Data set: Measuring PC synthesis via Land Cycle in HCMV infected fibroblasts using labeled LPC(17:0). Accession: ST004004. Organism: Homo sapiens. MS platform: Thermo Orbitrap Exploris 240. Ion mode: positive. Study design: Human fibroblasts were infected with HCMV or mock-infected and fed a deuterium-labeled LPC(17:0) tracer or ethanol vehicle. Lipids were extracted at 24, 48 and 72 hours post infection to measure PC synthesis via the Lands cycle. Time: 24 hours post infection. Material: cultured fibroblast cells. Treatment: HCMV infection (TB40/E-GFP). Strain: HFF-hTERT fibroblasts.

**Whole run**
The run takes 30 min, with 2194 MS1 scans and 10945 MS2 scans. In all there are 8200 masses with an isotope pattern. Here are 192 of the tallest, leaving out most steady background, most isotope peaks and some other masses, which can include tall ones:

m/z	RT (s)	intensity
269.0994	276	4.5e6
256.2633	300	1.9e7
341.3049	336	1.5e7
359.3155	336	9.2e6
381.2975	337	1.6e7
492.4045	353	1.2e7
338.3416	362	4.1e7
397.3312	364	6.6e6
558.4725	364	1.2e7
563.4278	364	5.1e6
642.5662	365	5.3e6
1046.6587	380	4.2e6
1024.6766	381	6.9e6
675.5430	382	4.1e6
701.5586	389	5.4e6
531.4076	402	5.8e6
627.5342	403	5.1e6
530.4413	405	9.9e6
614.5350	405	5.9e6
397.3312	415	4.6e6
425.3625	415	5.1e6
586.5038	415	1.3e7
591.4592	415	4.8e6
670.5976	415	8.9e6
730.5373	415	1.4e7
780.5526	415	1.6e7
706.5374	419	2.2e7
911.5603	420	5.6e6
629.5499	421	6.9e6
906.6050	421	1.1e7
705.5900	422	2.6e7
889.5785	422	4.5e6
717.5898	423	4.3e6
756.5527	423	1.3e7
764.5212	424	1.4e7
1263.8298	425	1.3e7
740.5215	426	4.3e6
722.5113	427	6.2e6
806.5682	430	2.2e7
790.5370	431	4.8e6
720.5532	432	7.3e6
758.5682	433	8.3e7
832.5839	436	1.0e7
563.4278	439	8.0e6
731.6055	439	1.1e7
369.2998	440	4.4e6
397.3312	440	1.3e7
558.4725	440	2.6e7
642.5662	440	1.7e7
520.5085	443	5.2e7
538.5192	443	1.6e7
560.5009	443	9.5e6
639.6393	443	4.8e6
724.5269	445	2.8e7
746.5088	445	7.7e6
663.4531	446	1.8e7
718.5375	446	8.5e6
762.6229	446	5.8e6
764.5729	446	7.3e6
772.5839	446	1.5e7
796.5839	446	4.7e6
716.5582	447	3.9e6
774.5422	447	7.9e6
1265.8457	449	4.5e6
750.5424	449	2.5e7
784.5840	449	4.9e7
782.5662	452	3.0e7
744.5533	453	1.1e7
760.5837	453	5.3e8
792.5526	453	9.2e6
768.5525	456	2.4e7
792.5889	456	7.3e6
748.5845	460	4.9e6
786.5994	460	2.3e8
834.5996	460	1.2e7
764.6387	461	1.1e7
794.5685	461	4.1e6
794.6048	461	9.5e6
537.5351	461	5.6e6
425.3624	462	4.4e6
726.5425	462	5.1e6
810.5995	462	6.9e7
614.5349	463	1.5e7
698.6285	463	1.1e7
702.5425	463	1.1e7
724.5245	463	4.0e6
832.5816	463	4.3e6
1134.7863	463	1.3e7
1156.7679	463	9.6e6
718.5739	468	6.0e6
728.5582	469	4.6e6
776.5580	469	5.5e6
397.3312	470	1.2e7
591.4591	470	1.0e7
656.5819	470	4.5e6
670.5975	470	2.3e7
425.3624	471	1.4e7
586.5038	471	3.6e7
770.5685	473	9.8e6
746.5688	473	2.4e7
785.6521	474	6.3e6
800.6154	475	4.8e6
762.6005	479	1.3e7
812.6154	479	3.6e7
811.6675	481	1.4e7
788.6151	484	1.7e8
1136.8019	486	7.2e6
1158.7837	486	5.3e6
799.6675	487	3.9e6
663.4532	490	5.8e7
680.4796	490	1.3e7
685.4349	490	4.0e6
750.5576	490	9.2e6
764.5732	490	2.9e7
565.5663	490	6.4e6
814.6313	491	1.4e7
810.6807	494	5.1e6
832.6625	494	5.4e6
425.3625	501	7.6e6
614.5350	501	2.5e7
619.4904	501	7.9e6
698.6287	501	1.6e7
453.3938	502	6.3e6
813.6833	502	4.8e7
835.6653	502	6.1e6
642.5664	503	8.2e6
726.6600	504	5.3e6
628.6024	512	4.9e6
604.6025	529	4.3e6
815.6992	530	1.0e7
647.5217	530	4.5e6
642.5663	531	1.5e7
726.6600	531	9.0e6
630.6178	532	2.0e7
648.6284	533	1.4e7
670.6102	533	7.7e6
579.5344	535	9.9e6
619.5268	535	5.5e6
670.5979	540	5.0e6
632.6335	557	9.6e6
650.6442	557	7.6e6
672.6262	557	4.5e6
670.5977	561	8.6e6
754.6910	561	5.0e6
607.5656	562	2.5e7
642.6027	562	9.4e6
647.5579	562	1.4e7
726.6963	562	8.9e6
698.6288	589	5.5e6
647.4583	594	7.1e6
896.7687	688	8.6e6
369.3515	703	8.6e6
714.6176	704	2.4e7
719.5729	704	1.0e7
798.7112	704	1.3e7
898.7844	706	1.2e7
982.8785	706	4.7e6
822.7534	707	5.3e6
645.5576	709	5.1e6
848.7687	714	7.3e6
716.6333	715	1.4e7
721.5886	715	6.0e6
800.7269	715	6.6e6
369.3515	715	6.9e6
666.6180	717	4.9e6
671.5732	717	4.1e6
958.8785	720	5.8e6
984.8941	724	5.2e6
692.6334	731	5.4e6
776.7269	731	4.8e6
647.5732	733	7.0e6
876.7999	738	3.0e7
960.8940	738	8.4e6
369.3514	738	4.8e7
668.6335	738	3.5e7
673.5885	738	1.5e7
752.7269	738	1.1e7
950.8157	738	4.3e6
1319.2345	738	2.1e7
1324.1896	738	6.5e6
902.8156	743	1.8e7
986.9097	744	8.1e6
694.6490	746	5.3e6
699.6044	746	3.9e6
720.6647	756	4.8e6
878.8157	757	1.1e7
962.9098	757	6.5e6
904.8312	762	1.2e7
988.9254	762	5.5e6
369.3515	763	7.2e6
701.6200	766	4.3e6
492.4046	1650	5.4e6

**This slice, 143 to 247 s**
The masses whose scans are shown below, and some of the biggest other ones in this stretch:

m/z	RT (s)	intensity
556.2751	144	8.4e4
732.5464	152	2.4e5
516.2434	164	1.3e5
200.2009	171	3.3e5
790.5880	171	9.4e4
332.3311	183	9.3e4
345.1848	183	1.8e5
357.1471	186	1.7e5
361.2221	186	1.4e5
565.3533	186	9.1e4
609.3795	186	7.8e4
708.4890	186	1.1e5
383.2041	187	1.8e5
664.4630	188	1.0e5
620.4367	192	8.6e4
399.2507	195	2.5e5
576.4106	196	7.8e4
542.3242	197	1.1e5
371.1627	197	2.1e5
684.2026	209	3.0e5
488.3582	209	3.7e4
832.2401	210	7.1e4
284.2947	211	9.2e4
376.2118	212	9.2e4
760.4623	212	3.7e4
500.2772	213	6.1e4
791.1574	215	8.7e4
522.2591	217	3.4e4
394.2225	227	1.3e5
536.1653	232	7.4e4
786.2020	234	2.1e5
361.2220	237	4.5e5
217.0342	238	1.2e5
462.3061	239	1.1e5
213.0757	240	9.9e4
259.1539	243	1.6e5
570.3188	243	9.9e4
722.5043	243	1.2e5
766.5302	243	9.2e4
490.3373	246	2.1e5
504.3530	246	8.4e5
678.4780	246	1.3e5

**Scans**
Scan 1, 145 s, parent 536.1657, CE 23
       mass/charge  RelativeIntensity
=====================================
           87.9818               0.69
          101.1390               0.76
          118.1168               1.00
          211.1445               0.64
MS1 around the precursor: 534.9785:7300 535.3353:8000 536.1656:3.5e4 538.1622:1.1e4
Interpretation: Likely siloxane background ion. A better scan would help confirm this.

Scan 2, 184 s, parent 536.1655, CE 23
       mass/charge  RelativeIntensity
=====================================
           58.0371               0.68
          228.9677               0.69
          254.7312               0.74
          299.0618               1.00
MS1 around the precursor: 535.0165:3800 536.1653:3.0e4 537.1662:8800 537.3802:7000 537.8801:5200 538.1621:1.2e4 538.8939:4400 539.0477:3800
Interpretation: Likely siloxane background ion. A better scan would help confirm this.

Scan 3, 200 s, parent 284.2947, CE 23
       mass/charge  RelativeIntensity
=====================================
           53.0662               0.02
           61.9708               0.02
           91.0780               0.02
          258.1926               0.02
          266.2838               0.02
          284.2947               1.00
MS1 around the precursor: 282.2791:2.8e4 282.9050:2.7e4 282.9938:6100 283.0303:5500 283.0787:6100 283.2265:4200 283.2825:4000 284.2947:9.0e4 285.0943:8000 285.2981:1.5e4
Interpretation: Precursor loses H2O to 266.2838. Ion formula C18H38NO+; adduct and structure open.

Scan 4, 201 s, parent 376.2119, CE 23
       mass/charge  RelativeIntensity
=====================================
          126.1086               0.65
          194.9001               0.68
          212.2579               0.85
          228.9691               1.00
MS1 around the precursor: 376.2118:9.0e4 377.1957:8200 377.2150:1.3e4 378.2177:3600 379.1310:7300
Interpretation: Best ion formula, uncertain: C21H30NO5+. This ion alone may not settle the call. Much of the strong signal is not assigned to this ion.

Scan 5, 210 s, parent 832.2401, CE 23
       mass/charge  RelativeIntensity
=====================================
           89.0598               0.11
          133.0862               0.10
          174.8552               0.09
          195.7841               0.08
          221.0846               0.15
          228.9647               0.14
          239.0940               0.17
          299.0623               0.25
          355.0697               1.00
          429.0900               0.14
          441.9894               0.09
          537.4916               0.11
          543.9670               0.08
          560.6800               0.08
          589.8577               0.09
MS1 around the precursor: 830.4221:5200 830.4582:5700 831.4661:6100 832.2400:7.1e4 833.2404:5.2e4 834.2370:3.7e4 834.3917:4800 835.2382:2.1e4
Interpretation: Likely siloxane background ion.

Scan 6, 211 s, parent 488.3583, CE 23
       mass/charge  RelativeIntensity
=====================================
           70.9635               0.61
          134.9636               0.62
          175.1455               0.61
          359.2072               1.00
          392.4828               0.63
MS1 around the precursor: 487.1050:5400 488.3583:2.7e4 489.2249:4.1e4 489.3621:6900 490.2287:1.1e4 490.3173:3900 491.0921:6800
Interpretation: Best ion formula, uncertain: C26H50NO7+. A better scan would help confirm this. Much of the strong signal is not assigned to this ion.

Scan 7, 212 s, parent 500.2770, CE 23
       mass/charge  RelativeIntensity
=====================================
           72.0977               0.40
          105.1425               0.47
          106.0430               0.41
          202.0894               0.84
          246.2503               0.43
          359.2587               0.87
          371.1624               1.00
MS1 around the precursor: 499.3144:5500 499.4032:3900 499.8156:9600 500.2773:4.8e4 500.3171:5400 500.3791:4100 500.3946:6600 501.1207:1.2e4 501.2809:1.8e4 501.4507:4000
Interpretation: [M+H]+ of LPE 20:5, C25H42NO7P (rule-based lipid annotation).

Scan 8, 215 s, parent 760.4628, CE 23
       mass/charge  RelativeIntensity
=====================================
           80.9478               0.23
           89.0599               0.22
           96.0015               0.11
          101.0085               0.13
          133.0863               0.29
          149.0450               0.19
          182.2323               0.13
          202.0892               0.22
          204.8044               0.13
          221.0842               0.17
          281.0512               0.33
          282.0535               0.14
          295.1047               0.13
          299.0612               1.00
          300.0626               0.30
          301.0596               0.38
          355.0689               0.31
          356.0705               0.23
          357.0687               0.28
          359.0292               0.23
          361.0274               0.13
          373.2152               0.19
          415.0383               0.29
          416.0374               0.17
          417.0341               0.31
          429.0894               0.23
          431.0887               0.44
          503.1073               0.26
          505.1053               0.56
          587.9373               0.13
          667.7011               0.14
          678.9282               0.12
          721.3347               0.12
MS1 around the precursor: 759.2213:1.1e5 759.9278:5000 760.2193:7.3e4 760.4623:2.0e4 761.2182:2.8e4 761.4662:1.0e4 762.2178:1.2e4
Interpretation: No confident formula. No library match. The spectrum may be mixed.

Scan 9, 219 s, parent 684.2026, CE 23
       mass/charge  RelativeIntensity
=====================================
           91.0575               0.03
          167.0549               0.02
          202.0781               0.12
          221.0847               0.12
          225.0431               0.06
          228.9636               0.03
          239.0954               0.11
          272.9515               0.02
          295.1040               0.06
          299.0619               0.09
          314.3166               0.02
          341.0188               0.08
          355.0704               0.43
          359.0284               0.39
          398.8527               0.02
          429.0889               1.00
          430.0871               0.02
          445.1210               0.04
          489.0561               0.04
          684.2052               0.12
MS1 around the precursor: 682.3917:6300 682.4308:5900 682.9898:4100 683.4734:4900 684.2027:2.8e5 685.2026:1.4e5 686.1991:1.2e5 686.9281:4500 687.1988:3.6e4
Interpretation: Likely siloxane background ion.

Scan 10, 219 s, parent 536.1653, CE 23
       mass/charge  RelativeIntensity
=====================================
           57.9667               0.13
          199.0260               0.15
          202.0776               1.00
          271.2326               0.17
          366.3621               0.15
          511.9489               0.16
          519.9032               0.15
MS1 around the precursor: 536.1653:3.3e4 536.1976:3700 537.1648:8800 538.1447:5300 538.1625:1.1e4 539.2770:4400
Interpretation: Likely siloxane background ion. A better scan would help confirm this.

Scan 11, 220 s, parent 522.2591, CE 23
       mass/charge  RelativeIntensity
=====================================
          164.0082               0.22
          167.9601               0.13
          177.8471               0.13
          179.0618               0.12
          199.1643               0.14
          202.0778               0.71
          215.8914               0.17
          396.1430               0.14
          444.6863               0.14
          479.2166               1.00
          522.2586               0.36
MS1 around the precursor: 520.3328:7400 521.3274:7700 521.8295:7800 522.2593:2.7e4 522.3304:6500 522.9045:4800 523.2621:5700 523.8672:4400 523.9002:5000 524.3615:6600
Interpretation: Appears at about the same time as scan 7, and together they fit one molecule, C25H42NO7P, as [M+H]+ there and [M+Na]+ here. That would make the ion C25H42NNaO7P+.

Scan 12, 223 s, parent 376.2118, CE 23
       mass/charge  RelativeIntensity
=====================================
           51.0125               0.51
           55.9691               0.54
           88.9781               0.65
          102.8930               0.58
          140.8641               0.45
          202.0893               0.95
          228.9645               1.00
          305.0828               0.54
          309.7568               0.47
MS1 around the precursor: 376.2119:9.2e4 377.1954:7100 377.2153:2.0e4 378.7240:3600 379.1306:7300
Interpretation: Best ion formula, uncertain: C21H30NO5+. A better scan would help confirm this. Much of the strong signal is not assigned to this ion.

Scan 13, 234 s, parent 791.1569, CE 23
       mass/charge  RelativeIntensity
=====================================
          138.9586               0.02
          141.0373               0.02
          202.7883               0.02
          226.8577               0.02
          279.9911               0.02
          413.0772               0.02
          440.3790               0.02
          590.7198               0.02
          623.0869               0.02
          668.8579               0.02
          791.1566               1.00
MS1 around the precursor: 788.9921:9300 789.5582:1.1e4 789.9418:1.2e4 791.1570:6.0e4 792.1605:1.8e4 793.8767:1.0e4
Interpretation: Best ion formula, uncertain: C40H32NaO16+. This ion alone may not settle the call.

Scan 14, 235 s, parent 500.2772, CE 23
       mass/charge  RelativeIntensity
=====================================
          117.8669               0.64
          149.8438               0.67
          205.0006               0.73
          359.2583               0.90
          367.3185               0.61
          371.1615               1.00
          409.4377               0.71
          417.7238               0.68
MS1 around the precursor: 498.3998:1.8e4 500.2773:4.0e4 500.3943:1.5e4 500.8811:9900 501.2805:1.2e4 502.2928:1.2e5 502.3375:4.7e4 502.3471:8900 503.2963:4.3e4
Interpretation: LPE 20:5, C25H42NO7P, [M+H]+; lysophosphatidylethanolamine by its class-specific fragments.

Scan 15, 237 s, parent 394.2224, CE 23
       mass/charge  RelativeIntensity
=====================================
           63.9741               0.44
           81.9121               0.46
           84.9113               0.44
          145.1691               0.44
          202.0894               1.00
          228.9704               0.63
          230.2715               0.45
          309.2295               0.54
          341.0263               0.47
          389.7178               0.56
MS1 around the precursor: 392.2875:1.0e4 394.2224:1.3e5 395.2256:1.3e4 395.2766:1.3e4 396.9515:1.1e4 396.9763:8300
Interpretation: Best ion formula, uncertain: C21H32NO6+. This ion alone may not settle the call. Much of the strong signal is not assigned to this ion.

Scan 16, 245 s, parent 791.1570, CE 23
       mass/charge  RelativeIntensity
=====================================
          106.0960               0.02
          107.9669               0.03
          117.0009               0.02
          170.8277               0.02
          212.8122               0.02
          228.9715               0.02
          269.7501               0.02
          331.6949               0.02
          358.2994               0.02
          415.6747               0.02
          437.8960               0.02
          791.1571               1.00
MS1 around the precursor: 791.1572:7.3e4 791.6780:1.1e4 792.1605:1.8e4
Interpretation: Best ion formula, uncertain: C40H32NaO16+. This ion alone may not settle the call.

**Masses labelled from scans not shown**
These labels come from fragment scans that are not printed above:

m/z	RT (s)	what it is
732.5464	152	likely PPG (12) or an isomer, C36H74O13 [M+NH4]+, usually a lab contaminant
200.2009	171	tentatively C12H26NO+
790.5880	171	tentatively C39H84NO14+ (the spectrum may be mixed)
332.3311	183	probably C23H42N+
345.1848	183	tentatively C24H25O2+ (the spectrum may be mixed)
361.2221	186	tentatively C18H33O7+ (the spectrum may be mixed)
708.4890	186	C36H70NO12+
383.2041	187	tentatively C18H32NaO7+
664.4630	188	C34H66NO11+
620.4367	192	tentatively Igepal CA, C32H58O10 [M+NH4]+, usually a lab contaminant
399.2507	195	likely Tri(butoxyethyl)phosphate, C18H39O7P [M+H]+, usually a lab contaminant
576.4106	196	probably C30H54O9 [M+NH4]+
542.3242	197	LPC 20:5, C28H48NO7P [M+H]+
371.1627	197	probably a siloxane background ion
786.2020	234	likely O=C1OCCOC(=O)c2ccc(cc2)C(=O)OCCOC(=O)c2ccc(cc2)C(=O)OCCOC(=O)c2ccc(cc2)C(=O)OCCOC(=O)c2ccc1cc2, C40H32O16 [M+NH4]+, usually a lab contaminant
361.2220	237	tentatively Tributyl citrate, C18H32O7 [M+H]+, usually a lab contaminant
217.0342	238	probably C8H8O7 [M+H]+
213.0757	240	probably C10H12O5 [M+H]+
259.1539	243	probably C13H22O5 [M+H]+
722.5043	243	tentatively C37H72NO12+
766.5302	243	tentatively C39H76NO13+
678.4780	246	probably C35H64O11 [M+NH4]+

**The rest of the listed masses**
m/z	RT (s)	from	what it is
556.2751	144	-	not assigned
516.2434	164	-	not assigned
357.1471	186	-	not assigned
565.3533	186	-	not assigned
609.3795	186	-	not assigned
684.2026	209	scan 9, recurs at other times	probably a siloxane background ion (perhaps background, or a peak's tail)
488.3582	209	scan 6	tentatively C26H50NO7+ (the spectrum may be mixed)
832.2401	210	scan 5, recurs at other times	probably a siloxane background ion (perhaps background, or a peak's tail)
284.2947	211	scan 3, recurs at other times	probably C18H38NO+ (perhaps background, or a peak's tail)
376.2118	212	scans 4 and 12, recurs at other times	tentatively C21H30NO5+ (the spectrum may be mixed) (perhaps background, or a peak's tail)
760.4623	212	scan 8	not assigned
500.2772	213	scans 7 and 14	LPE 20:5, C25H42NO7P [M+H]+
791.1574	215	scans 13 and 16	tentatively C40H32NaO16+
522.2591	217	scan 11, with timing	probably [M+Na]+ of the molecule that gives 500.2772 (LPE 20:5)
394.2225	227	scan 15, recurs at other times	tentatively C21H32NO6+ (the spectrum may be mixed) (perhaps background, or a peak's tail)
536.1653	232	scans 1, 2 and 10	probably a siloxane background ion
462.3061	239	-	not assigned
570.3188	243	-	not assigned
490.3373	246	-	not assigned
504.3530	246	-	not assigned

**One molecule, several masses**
- At 213 s, 2 masses probably come from one molecule, LPE 20:5 (C25H42NO7P): 500.2772 [M+H]+ and 522.2591 [M+Na]+.